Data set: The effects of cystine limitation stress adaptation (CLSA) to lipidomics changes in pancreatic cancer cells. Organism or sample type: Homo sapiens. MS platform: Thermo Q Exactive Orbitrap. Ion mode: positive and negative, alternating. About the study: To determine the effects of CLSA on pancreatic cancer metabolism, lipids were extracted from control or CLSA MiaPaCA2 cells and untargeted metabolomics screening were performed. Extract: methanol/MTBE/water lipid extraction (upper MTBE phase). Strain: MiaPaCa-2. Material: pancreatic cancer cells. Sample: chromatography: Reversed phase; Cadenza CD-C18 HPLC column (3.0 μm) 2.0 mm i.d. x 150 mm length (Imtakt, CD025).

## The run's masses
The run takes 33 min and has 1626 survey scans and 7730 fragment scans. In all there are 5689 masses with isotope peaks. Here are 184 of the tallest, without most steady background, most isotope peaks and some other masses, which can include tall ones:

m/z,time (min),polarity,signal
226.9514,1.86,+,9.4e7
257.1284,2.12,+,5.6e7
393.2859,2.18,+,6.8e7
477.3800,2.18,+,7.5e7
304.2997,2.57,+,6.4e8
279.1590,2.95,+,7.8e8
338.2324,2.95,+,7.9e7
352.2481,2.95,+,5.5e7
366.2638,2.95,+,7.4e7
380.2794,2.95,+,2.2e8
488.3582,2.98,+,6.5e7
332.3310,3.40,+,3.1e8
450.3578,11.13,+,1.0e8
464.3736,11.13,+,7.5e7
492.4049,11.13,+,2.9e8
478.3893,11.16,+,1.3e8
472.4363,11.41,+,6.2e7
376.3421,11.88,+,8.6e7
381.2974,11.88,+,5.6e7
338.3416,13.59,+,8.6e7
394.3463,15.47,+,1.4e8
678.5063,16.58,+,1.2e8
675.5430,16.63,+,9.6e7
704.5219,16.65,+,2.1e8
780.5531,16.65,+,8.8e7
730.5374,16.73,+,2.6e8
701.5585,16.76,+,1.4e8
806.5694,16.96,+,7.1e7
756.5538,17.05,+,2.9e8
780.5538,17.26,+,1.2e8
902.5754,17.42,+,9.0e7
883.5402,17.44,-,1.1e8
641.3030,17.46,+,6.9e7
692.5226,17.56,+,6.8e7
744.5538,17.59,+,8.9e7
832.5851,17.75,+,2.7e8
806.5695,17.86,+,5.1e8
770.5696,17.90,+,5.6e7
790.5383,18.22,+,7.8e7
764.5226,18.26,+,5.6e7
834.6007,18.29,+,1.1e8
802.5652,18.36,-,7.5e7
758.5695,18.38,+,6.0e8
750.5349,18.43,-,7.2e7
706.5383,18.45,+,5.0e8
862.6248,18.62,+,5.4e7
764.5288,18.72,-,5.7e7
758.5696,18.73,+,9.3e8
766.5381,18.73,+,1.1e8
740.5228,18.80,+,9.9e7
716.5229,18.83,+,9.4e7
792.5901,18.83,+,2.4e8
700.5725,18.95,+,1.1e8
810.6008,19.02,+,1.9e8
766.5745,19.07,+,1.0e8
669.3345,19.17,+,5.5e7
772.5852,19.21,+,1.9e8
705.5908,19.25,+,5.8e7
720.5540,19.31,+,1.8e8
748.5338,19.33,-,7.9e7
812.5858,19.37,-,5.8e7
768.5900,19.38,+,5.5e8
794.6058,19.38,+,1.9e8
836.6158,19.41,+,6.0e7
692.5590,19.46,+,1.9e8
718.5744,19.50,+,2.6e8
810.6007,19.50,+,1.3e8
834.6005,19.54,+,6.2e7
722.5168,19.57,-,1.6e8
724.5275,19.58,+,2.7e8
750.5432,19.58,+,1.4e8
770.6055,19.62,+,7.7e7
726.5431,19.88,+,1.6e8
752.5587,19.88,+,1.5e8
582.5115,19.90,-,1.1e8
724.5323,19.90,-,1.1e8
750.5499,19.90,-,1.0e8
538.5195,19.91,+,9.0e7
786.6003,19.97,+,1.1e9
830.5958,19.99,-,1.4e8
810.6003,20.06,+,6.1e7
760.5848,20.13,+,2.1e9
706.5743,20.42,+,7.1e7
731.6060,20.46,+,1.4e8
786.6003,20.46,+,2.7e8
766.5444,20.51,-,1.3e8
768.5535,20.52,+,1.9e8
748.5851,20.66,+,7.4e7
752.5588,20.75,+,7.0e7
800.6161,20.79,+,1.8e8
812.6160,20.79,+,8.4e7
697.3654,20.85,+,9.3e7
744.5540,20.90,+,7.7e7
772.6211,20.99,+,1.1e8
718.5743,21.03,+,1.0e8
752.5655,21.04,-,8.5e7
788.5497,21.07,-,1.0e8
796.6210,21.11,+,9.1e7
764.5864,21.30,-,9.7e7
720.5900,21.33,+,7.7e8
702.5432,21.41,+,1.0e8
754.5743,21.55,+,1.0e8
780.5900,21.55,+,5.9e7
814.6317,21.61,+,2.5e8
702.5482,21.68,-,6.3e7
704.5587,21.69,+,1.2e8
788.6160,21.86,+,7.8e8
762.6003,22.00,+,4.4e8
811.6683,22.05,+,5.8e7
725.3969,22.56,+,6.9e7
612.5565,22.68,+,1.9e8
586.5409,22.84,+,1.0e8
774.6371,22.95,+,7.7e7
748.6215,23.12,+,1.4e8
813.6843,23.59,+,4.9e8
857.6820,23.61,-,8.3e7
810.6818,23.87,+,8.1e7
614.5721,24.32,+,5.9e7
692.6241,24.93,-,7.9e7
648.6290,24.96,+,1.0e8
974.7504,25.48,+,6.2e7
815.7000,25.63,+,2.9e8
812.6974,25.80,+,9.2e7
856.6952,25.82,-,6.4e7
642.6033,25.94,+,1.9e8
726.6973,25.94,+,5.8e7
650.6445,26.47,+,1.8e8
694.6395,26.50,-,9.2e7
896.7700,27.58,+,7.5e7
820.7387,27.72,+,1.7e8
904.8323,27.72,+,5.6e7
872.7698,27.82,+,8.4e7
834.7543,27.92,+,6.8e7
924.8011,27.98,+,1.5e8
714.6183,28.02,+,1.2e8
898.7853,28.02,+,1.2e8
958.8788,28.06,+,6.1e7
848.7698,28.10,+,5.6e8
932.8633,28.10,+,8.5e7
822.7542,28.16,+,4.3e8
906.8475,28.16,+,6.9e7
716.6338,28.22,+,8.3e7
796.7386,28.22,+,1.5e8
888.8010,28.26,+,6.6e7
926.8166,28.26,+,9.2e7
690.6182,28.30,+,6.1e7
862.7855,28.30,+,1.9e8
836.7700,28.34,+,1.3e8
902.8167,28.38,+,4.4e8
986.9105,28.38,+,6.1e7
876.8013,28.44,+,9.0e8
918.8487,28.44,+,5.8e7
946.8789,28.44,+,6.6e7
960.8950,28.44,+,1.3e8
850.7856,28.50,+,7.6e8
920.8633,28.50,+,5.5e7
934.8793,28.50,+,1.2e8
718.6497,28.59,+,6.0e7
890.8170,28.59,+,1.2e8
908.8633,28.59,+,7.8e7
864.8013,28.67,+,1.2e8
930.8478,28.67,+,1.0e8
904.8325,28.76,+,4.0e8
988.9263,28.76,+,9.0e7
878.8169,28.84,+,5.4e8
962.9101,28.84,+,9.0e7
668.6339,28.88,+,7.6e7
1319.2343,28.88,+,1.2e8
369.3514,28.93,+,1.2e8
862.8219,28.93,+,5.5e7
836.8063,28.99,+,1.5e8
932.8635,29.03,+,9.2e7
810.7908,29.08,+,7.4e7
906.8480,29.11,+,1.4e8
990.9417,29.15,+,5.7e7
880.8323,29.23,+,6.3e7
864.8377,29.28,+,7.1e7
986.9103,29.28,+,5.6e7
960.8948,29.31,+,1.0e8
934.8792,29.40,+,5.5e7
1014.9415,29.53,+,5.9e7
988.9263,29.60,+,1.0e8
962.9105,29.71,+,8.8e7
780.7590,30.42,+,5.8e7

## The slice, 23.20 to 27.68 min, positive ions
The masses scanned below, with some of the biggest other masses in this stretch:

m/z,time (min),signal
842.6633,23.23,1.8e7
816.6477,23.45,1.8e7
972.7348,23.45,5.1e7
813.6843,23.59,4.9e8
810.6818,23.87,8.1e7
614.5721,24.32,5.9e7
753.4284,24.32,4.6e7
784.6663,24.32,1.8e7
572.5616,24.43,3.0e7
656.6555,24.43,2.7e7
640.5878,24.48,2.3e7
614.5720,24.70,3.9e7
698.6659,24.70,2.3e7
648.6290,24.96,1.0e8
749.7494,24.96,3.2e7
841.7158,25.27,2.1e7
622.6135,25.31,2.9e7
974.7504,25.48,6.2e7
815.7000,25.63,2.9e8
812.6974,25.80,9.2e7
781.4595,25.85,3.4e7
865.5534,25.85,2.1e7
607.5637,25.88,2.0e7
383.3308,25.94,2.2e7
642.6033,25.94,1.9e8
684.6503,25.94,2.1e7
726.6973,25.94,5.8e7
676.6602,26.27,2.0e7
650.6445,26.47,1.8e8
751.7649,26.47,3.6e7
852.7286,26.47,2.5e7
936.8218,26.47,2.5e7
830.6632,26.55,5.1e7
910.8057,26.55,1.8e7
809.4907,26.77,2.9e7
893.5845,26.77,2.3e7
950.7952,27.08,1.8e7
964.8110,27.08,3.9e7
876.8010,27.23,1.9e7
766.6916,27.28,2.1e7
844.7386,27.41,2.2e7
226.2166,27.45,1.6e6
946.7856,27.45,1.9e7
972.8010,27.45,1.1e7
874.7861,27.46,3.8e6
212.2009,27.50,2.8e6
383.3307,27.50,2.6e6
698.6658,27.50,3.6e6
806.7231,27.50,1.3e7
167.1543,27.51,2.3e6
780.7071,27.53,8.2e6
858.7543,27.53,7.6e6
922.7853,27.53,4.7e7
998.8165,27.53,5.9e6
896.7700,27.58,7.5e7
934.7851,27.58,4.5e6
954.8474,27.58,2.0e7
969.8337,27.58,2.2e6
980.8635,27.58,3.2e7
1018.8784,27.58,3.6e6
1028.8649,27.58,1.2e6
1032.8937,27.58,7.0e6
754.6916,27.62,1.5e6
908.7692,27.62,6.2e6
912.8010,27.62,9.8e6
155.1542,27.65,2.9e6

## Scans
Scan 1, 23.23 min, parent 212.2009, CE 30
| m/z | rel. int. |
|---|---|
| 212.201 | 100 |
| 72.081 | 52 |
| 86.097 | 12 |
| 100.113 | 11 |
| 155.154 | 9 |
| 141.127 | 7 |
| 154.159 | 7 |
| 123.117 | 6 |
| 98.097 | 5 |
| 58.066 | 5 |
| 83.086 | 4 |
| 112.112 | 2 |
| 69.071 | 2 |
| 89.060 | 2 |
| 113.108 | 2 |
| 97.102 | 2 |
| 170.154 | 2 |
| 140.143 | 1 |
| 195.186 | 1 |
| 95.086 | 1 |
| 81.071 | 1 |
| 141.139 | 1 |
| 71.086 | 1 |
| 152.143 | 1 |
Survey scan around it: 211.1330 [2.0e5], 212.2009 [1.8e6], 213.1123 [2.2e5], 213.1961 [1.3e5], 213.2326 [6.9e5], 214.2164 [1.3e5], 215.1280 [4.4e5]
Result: Composition C13H26NO+; not identified further.
Annotated peaks: 58.066 C3H8N+; 69.071 C5H9+; 72.081 C4H10N+; 83.086 C6H11+; 86.097 C5H12N+; 98.097 C6H12N+; 100.113 C6H14N+; 112.112 C7H14N+; 123.117 C9H15+ (C4H11NO lost); 141.127 C9H17O+ (C4H9N lost); 154.159 C10H20N+ (C3H6O lost); 212.201 C13H26NO+ (precursor)

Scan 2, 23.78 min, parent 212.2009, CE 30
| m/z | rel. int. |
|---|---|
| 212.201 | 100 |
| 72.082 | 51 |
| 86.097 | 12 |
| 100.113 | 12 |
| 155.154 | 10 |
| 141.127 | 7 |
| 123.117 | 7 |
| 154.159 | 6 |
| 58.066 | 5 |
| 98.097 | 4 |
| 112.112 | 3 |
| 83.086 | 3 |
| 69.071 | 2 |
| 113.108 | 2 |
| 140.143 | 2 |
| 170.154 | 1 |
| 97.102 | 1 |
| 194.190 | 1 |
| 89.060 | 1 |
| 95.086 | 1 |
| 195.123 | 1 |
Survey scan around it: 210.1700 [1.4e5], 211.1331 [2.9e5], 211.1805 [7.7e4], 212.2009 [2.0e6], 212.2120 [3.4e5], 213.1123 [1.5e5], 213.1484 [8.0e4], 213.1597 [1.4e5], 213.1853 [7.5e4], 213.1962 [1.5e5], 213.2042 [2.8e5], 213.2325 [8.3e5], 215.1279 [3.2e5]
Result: Composition C13H26NO+; not identified further.
Annotated peaks: 58.066 C3H8N+; 69.071 C5H9+; 72.082 C4H10N+; 83.086 C6H11+; 86.097 C5H12N+; 98.097 C6H12N+; 100.113 C6H14N+; 112.112 C7H14N+; 123.117 C9H15+ (C4H11NO lost); 141.127 C9H17O+ (C4H9N lost); 154.159 C10H20N+ (C3H6O lost); 212.201 C13H26NO+ (precursor)

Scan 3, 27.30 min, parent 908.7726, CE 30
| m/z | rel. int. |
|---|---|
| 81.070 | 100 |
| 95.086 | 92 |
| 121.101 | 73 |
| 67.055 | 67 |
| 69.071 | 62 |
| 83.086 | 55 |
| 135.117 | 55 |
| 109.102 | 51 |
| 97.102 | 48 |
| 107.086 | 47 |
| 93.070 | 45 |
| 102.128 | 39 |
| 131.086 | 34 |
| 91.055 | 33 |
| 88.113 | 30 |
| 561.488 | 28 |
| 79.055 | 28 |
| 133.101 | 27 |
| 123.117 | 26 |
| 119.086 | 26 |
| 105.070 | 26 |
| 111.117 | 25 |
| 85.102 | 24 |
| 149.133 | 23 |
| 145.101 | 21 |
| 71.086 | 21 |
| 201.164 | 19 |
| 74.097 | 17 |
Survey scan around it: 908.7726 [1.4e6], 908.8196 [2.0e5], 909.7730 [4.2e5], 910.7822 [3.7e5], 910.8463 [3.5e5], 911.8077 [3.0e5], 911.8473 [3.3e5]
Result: Composition C58H102NO6+; not identified further. Class: Glycerolipids.
Annotated peaks: 67.055 C5H7+; 69.071 C5H9+; 71.086 C5H11+; 79.055 C6H7+; 81.070 C6H9+; 83.086 C6H11+; 85.102 C6H13+; 91.055 C7H7+; 93.070 C7H9+; 95.086 C7H11+; 97.102 C7H13+; 105.070 C8H9+; 107.086 C8H11+; 109.102 C8H13+; 111.117 C8H15+; 119.086 C9H11+; 121.101 C9H13+; 123.117 C9H15+; 131.086 C10H11+; 133.101 C10H13+; 135.117 C10H15+; 145.101 C11H13+; 149.133 C11H17+; 201.164 C15H21+; 561.488 C36H65O4+

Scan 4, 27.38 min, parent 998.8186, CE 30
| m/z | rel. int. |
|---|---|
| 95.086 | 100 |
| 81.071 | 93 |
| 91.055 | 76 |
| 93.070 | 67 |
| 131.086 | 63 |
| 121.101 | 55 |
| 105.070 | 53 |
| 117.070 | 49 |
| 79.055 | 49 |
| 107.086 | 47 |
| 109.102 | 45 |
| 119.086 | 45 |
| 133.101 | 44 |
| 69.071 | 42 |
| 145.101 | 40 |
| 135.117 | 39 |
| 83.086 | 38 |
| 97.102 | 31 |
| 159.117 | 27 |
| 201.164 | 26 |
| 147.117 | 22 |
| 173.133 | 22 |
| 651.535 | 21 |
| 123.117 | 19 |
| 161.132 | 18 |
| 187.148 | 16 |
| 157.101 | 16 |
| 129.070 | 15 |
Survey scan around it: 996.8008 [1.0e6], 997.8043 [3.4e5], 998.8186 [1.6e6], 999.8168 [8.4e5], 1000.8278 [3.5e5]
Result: Tentative composition C65H108NO6+.
Annotated peaks: 69.071 C5H9+; 79.055 C6H7+; 81.071 C6H9+; 83.086 C6H11+; 91.055 C7H7+; 93.070 C7H9+; 95.086 C7H11+; 97.102 C7H13+; 105.070 C8H9+; 107.086 C8H11+; 109.102 C8H13+; 117.070 C9H9+; 119.086 C9H11+; 121.101 C9H13+; 123.117 C9H15+; 129.070 C10H9+; 131.086 C10H11+; 133.101 C10H13+; 135.117 C10H15+; 145.101 C11H13+; 147.117 C11H15+; 157.101 C12H13+; 159.117 C12H15+; 161.132 C12H17+; 173.133 C13H17+; 187.148 C14H19+; 201.164 C15H21+; 651.535 C43H71O4+

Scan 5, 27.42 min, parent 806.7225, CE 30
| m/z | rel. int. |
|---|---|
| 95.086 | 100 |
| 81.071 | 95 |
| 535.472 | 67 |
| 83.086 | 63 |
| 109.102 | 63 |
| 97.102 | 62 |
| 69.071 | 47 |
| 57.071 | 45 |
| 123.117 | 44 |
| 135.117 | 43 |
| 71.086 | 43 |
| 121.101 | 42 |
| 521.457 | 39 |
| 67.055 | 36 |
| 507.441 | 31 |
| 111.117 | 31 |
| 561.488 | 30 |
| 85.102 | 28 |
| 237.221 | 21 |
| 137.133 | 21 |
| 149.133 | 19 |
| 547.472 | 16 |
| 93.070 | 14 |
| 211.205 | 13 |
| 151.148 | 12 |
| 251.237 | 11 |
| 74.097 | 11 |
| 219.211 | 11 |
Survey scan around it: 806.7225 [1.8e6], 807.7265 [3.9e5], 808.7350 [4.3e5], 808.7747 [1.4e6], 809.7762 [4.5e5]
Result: Composition C50H96NO6+; not identified further.
Annotated peaks: 57.071 C4H9+; 67.055 C5H7+; 69.071 C5H9+; 71.086 C5H11+; 81.071 C6H9+; 83.086 C6H11+; 85.102 C6H13+; 93.070 C7H9+; 95.086 C7H11+; 97.102 C7H13+; 109.102 C8H13+; 111.117 C8H15+; 121.101 C9H13+; 123.117 C9H15+; 135.117 C10H15+; 137.133 C10H17+; 149.133 C11H17+; 151.148 C11H19+; 211.205 C14H27O+; 219.211 C16H27+; 237.221 C16H29O+; 251.237 C17H31O+; 507.441 C32H59O4+; 521.457 C33H61O4+; 535.472 C34H63O4+; 547.472 C35H63O4+; 561.488 C36H65O4+

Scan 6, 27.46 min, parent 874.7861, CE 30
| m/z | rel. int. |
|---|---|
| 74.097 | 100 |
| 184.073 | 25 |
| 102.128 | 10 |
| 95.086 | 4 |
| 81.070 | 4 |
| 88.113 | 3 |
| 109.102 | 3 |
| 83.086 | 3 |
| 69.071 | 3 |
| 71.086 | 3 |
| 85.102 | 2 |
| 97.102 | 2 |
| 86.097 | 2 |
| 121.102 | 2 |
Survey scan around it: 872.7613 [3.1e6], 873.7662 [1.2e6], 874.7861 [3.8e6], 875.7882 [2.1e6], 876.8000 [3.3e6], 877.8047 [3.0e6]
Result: Composition C55H104NO6+; not identified further.
Annotated peaks: 81.070 C6H9+; 95.086 C7H11+

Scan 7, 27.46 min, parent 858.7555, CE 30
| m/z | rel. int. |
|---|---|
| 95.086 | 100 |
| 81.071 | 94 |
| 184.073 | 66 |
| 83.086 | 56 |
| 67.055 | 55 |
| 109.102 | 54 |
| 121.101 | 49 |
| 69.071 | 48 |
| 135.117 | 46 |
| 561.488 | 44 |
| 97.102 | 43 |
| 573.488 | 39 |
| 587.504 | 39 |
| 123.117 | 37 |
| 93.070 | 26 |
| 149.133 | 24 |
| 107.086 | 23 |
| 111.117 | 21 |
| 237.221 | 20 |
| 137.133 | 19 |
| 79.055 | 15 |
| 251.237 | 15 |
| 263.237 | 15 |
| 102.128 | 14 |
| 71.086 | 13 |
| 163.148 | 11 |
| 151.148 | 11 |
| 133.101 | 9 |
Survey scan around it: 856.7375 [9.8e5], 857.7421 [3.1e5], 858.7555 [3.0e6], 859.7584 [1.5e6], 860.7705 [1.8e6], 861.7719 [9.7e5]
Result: Level 4: C54H100NO6+.
Annotated peaks: 67.055 C5H7+; 69.071 C5H9+; 71.086 C5H11+; 79.055 C6H7+; 81.071 C6H9+; 83.086 C6H11+; 93.070 C7H9+; 95.086 C7H11+; 97.102 C7H13+; 102.128 C6H16N+; 107.086 C8H11+; 109.102 C8H13+; 111.117 C8H15+; 121.101 C9H13+; 123.117 C9H15+; 133.101 C10H13+; 135.117 C10H15+; 137.133 C10H17+; 149.133 C11H17+; 151.148 C11H19+; 163.148 C12H19+; 237.221 C16H29O+; 251.237 C17H31O+; 263.237 C18H31O+; 561.488 C36H65O4+; 573.488 C37H65O4+; 587.504 C38H67O4+

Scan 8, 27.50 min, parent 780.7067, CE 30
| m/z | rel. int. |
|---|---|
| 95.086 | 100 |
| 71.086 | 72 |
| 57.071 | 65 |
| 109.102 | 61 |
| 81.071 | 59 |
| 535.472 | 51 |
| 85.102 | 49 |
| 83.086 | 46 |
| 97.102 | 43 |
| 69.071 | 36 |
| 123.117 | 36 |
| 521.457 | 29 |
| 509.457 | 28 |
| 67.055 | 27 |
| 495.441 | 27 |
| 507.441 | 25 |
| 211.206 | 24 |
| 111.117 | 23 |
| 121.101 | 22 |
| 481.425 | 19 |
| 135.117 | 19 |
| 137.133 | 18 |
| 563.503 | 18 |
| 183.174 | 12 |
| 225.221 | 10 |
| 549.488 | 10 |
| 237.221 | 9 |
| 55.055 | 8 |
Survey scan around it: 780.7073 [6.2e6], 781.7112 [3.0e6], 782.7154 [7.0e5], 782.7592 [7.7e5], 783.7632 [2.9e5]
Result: [M+NH4]+ of TG 45:1, C48H90O6 (rule-based lipid annotation).
Annotated peaks: 55.055 C4H7+; 57.071 C4H9+; 67.055 C5H7+; 69.071 C5H9+; 71.086 C5H11+; 81.071 C6H9+; 83.086 C6H11+; 85.102 C6H13+; 95.086 C7H11+; 97.102 C7H13+; 109.102 C8H13+; 111.117 C8H15+; 121.101 C9H13+; 123.117 C9H15+; 135.117 C10H15+; 137.133 C10H17+; 183.174 C12H23O+; 211.206 C14H27O+; 225.221 C15H29O+; 237.221 C16H29O+; 481.425 C30H57O4+; 495.441 C31H59O4+; 507.441 C32H59O4+; 509.457 C32H61O4+; 521.457 C33H61O4+; 535.472 C34H63O4+; 549.488 C35H65O4+; 563.503 C36H67O4+

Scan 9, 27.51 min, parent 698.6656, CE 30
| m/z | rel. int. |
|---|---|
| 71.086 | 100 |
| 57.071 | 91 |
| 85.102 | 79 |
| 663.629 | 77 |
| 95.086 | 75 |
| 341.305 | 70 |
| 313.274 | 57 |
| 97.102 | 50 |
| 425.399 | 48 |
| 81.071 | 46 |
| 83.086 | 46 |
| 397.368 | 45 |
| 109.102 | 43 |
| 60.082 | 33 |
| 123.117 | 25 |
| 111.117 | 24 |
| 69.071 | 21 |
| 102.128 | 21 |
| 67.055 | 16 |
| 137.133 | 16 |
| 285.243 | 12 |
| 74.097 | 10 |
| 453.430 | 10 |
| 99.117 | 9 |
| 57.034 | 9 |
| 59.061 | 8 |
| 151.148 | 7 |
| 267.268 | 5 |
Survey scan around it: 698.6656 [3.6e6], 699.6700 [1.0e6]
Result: Composition C43H88NO5+; not identified further. Class: Glycerolipids.
Annotated peaks: 57.034 C3H5O+; 57.071 C4H9+; 67.055 C5H7+; 69.071 C5H9+; 71.086 C5H11+; 81.071 C6H9+; 83.086 C6H11+; 85.102 C6H13+; 95.086 C7H11+; 97.102 C7H13+; 99.117 C7H15+; 109.102 C8H13+; 111.117 C8H15+; 123.117 C9H15+; 137.133 C10H17+; 151.148 C11H19+; 267.268 C18H35O+; 285.243 C17H33O3+; 313.274 C19H37O3+; 341.305 C21H41O3+; 397.368 C25H49O3+; 425.399 C27H53O3+; 453.430 C29H57O3+; 663.629 C43H83O4+ (H2O + NH3 lost)

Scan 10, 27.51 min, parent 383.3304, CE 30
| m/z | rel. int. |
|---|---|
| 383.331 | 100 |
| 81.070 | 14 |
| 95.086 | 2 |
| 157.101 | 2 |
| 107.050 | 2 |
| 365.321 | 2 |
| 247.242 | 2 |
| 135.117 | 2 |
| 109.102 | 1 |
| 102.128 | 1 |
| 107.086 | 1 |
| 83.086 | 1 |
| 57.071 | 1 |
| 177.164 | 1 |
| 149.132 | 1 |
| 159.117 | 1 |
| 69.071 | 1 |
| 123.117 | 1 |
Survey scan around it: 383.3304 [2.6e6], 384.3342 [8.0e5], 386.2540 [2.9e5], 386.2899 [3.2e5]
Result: Tentatively 3,5-cholestadien-7-one, CC(C)CCCC(C)C1CCC2C3C(=O)C=C4C=CCCC4(C)C3CCC12C or a related isomer (C27H42O, [M+H]+). Class: Steroids and steroid derivatives.
Annotated peaks: 57.071 C4H9+; 69.071 C5H9+; 81.070 C6H9+; 83.086 C6H11+; 95.086 C7H11+; 107.050 C7H7O+; 107.086 C8H11+; 109.102 C8H13+; 123.117 C9H15+; 135.117 C10H15+; 149.132 C11H17+; 157.101 C12H13+; 159.117 C12H15+; 177.164 C13H21+; 247.242 C18H31+; 365.321 C27H41+ (H2O lost); 383.331 C27H43O+ (precursor)
Structure candidates, most likely first: 0.31 3,5-cholestadien-7-one, CC(C)CCCC(C)C1CCC2C3C(=O)C=C4C=CCCC4(C)C3CCC12C as [M+H]+; 0.13 CC(C)CCCC(C)C1CCC2C3=CC=C4CC(=O)CCC4(C)C3CCC21C as [M+H]+; 0.04 7-Oxocholesterol, CC(C)CCCC(C)C1CCC2C3C(=O)C=C4CC(O)CCC4(C)C3CCC12C as [M+H-H2O]+; 0.04 CC(C)CCCC(C)C1CCC2C3C(C=O)=C4C=CCCC4(C)C3CCC12C as [M+H]+; 0.48 none of these

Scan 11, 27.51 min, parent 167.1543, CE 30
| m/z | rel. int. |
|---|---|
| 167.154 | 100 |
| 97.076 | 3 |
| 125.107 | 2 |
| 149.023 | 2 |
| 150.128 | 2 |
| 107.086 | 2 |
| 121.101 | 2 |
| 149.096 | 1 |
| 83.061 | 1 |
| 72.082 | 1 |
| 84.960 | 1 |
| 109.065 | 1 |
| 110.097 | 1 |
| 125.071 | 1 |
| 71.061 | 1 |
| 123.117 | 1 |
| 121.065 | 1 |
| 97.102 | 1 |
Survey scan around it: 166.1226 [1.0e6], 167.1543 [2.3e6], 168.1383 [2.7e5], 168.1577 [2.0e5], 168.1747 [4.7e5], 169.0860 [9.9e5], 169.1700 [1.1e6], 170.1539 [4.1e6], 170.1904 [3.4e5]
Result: Composition C10H19N2+; not identified further.
Annotated peaks: 71.061 C3H7N2+ (C7H12 lost); 72.082 C4H10N+ (C6H9N lost); 83.061 C4H7N2+ (C6H12 lost); 97.076 C5H9N2+ (C5H10 lost); 97.102 C7H13+ (C3H6N2 lost); 107.086 C8H11+ (C2H8N2 lost); 110.097 C7H12N+ (C3H7N lost); 121.101 C9H13+ (CH6N2 lost); 123.117 C9H15+ (CH4N2 lost); 125.107 C7H13N2+ (C3H6 lost); 150.128 C10H16N+ (NH3 lost); 167.154 C10H19N2+ (precursor)

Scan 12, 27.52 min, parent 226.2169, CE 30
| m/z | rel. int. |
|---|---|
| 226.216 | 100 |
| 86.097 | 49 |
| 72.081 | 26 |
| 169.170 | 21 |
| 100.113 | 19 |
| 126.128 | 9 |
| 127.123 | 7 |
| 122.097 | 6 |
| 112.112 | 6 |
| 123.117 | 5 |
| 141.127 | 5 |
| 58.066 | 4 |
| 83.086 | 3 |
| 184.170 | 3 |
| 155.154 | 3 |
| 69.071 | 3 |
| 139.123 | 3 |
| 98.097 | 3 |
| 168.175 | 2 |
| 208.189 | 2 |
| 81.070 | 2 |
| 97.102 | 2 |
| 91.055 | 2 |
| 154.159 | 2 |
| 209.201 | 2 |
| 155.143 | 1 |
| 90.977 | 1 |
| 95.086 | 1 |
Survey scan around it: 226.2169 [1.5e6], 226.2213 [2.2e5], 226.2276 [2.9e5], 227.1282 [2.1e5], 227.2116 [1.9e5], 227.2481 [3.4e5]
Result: Likely formula C14H27NO ([M+H]+, ion C14H28NO+).
Annotated peaks: 58.066 C3H8N+; 69.071 C5H9+; 72.081 C4H10N+; 81.070 C6H9+; 83.086 C6H11+; 86.097 C5H12N+; 98.097 C6H12N+; 100.113 C6H14N+; 112.112 C7H14N+; 122.097 C8H12N+; 123.117 C9H15+; 126.128 C8H16N+; 141.127 C9H17O+ (C5H11N lost); 168.175 C11H22N+ (C3H6O lost); 184.170 C11H22NO+ (C3H6 lost); 226.216 C14H28NO+ (precursor)

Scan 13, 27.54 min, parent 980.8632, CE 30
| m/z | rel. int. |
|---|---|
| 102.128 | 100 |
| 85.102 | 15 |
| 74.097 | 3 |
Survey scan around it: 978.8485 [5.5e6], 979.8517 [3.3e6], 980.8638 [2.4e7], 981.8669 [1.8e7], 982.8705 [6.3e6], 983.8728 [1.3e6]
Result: Composition C63H114NO6+; not identified further.
Annotated peaks: 85.102 C6H13+

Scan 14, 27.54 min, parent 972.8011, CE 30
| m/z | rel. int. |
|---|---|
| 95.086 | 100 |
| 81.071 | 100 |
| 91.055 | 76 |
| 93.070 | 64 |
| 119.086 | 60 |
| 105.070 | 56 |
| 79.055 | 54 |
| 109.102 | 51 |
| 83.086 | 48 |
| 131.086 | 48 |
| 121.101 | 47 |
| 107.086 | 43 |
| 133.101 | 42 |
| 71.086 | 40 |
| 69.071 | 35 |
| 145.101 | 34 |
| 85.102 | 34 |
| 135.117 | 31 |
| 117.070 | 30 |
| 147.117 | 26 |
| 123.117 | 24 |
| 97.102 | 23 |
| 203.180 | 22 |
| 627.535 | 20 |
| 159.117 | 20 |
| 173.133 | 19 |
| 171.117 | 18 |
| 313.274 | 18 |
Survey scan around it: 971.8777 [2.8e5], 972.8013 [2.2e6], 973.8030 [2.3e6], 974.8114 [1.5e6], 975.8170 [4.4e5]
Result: Composition C63H106NO6+; not identified further. Class: Glycerolipids.
Annotated peaks: 69.071 C5H9+; 71.086 C5H11+; 79.055 C6H7+; 81.071 C6H9+; 83.086 C6H11+; 85.102 C6H13+; 91.055 C7H7+; 93.070 C7H9+; 95.086 C7H11+; 97.102 C7H13+; 105.070 C8H9+; 107.086 C8H11+; 109.102 C8H13+; 117.070 C9H9+; 119.086 C9H11+; 121.101 C9H13+; 123.117 C9H15+; 131.086 C10H11+; 133.101 C10H13+; 135.117 C10H15+; 145.101 C11H13+; 147.117 C11H15+; 159.117 C12H15+; 171.117 C13H15+; 173.133 C13H17+; 203.180 C15H23+; 313.274 C19H37O3+; 627.535 C41H71O4+

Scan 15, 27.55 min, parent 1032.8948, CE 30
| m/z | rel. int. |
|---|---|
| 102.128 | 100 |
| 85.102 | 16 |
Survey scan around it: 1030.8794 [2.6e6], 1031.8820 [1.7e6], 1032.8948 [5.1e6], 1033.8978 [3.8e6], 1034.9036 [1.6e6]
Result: Composition C67H118NO6+; not identified further.
Annotated peaks: 85.102 C6H13+

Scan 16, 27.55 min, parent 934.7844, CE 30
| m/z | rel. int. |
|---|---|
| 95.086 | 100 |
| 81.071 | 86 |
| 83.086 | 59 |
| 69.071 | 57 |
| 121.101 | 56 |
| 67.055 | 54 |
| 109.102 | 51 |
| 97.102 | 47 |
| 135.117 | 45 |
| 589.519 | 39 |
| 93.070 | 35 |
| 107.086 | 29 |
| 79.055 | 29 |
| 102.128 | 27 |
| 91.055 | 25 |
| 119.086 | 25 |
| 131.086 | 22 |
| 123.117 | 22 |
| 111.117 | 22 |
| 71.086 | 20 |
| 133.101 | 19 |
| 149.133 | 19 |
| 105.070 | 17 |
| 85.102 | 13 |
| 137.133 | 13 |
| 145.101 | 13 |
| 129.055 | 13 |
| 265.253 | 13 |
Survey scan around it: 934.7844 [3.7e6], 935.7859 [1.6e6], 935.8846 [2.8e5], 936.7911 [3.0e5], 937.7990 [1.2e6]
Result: Composition C60H104NO6+; not identified further. Class: Glycerolipids.
Annotated peaks: 67.055 C5H7+; 69.071 C5H9+; 71.086 C5H11+; 79.055 C6H7+; 81.071 C6H9+; 83.086 C6H11+; 85.102 C6H13+; 91.055 C7H7+; 93.070 C7H9+; 95.086 C7H11+; 97.102 C7H13+; 105.070 C8H9+; 107.086 C8H11+; 109.102 C8H13+; 111.117 C8H15+; 119.086 C9H11+; 121.101 C9H13+; 123.117 C9H15+; 129.055 C6H9O3+; 131.086 C10H11+; 133.101 C10H13+; 135.117 C10H15+; 137.133 C10H17+; 145.101 C11H13+; 149.133 C11H17+; 265.253 C18H33O+; 589.519 C38H69O4+

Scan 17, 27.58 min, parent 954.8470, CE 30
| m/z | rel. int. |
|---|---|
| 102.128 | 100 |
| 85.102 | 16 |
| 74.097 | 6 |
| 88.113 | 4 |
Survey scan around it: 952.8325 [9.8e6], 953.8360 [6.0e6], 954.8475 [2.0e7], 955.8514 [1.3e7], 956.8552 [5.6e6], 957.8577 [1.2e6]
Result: Tentative composition C61H112NO6+.
Annotated peaks: 85.102 C6H13+

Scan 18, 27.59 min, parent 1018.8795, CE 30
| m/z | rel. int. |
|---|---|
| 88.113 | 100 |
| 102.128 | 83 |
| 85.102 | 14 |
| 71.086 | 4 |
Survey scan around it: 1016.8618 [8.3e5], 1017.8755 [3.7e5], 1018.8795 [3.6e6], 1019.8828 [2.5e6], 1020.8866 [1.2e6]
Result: Fragments with one fitting formula: 102.128 C6H16N+, 88.113 C5H14N+, 85.102 C6H13+. No formula scored well. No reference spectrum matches.

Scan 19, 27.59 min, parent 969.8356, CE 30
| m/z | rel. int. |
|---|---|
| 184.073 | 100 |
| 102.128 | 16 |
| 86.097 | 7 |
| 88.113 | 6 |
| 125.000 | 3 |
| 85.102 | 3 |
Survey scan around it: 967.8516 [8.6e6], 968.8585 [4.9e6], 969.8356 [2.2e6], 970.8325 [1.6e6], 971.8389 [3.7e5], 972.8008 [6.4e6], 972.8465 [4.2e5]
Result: Fragments with one fitting formula: 102.128 C6H16N+, 88.113 C5H14N+, 86.097 C5H12N+. No formula scored well. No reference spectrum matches.

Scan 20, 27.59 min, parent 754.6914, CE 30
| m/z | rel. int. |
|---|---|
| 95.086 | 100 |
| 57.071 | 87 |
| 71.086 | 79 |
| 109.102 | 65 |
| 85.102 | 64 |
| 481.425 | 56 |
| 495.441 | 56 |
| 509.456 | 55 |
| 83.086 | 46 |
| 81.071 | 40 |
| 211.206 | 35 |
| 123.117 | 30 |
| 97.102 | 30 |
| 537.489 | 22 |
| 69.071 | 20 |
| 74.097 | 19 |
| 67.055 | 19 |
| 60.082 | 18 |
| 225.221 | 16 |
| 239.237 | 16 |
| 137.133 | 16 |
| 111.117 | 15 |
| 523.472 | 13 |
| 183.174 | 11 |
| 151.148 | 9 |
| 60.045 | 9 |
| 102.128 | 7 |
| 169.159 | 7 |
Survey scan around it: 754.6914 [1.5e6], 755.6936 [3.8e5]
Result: Composition C46H92NO6+; not identified further. Class: Glycerolipids.
Annotated peaks: 57.071 C4H9+; 67.055 C5H7+; 69.071 C5H9+; 71.086 C5H11+; 81.071 C6H9+; 83.086 C6H11+; 85.102 C6H13+; 95.086 C7H11+; 97.102 C7H13+; 109.102 C8H13+; 111.117 C8H15+; 123.117 C9H15+; 137.133 C10H17+; 151.148 C11H19+; 169.159 C11H21O+; 183.174 C12H23O+; 211.206 C14H27O+; 225.221 C15H29O+; 239.237 C16H31O+; 481.425 C30H57O4+; 495.441 C31H59O4+; 509.456 C32H61O4+; 523.472 C33H63O4+; 537.489 C34H65O4+

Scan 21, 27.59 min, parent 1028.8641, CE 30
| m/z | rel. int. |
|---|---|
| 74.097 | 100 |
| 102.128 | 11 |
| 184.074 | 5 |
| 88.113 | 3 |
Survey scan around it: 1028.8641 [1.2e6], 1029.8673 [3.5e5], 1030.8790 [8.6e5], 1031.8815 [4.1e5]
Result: Tentative composition C65H115NNaO6+. Another ion of the same compound would help confirm this.
Annotated peaks: 74.097 C4H12N+; 102.128 C6H16N+

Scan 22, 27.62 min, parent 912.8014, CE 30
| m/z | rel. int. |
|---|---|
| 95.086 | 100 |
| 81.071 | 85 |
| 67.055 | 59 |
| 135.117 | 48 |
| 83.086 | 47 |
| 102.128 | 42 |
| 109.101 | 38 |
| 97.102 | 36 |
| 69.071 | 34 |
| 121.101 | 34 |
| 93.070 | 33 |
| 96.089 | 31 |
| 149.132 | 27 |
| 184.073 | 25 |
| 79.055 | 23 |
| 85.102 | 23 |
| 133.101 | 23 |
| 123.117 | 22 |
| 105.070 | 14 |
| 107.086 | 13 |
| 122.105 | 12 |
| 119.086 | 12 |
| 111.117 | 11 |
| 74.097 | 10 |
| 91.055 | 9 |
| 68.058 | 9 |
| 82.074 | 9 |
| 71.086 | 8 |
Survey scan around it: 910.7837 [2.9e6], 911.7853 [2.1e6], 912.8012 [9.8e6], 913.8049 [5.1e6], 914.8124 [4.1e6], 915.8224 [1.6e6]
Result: Composition C58H106NO6+; not identified further. Class: Glycerolipids.
Annotated peaks: 67.055 C5H7+; 69.071 C5H9+; 71.086 C5H11+; 79.055 C6H7+; 81.071 C6H9+; 83.086 C6H11+; 85.102 C6H13+; 91.055 C7H7+; 93.070 C7H9+; 95.086 C7H11+; 97.102 C7H13+; 105.070 C8H9+; 107.086 C8H11+; 109.101 C8H13+; 111.117 C8H15+; 119.086 C9H11+; 121.101 C9H13+; 123.117 C9H15+; 133.101 C10H13+; 135.117 C10H15+; 149.132 C11H17+

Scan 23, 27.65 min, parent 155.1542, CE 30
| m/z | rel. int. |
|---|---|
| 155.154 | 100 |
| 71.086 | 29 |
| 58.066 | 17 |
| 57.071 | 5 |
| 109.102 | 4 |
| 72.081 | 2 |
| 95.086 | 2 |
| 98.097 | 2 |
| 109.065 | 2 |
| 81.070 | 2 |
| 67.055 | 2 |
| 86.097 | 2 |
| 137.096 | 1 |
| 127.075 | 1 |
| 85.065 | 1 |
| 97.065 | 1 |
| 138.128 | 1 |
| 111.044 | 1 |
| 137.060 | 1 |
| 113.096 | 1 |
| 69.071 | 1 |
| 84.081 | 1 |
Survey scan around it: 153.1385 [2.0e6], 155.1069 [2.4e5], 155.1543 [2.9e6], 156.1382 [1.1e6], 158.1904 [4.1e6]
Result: Composition C9H19N2+; not identified further.
Annotated peaks: 57.071 C4H9+ (C5H10N2 lost); 58.066 C3H8N+ (C6H11N lost); 67.055 C5H7+ (C4H12N2 lost); 71.086 C5H11+ (C4H8N2 lost); 72.081 C4H10N+ (C5H9N lost); 81.070 C6H9+ (C3H10N2 lost); 86.097 C5H12N+ (C4H7N lost); 95.086 C7H11+ (C2H8N2 lost); 98.097 C6H12N+ (C3H7N lost); 109.102 C8H13+ (CH6N2 lost); 155.154 C9H19N2+ (precursor)

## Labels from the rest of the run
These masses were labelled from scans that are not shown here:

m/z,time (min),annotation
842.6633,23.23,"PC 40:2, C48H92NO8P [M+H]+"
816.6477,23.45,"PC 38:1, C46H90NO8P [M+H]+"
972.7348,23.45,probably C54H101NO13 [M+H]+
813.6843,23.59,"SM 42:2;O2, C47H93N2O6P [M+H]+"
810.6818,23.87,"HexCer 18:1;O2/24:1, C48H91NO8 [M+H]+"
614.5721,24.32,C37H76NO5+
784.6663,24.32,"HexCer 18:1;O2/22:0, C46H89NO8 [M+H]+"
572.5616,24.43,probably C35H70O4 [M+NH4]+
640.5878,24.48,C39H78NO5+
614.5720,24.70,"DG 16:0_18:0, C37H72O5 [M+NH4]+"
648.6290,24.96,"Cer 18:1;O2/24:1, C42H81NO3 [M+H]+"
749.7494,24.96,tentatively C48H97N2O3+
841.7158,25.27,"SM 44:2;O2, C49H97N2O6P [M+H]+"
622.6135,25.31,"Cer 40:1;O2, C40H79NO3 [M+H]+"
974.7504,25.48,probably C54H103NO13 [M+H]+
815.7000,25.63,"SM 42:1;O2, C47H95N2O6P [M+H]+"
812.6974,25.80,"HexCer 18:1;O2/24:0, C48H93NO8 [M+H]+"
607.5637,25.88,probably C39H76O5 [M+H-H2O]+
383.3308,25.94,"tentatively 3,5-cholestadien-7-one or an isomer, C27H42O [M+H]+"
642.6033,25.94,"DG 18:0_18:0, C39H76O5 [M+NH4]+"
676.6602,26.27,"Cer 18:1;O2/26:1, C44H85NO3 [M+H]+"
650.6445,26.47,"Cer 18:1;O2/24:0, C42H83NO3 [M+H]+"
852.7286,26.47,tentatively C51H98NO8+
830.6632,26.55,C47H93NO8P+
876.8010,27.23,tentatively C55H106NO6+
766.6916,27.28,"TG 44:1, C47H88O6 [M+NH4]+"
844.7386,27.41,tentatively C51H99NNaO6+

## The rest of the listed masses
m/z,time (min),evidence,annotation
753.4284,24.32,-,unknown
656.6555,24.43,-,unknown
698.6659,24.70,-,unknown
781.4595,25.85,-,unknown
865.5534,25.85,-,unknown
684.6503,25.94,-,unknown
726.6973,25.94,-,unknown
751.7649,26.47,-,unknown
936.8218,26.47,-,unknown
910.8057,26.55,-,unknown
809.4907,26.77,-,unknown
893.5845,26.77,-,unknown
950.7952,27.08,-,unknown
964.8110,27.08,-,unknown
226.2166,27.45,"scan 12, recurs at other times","probably C14H27NO [M+H]+ (perhaps background, or a peak's tail)"
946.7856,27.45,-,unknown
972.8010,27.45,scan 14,C63H106NO6+
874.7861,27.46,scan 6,C55H104NO6+
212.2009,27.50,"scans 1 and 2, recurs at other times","C13H26NO+ (perhaps background, or a peak's tail)"
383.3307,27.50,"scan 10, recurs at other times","tentatively 3,5-cholestadien-7-one or an isomer, C27H42O [M+H]+ (perhaps background, or a peak's tail)"
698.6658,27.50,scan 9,C43H88NO5+
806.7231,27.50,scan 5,C50H96NO6+
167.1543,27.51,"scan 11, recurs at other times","C10H19N2+ (perhaps background, or a peak's tail)"
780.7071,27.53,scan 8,"TG 45:1, C48H90O6 [M+NH4]+"
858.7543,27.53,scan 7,C54H100NO6+
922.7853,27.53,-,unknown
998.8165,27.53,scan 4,tentatively C65H108NO6+
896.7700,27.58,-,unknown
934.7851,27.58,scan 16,C60H104NO6+
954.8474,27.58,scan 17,tentatively C61H112NO6+
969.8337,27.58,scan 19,unknown
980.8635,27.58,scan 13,C63H114NO6+
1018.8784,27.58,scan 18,unknown
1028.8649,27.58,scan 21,tentatively C65H115NNaO6+
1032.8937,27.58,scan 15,C67H118NO6+
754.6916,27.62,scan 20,C46H92NO6+
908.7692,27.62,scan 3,C58H102NO6+
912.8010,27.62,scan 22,C58H106NO6+
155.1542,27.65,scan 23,C9H19N2+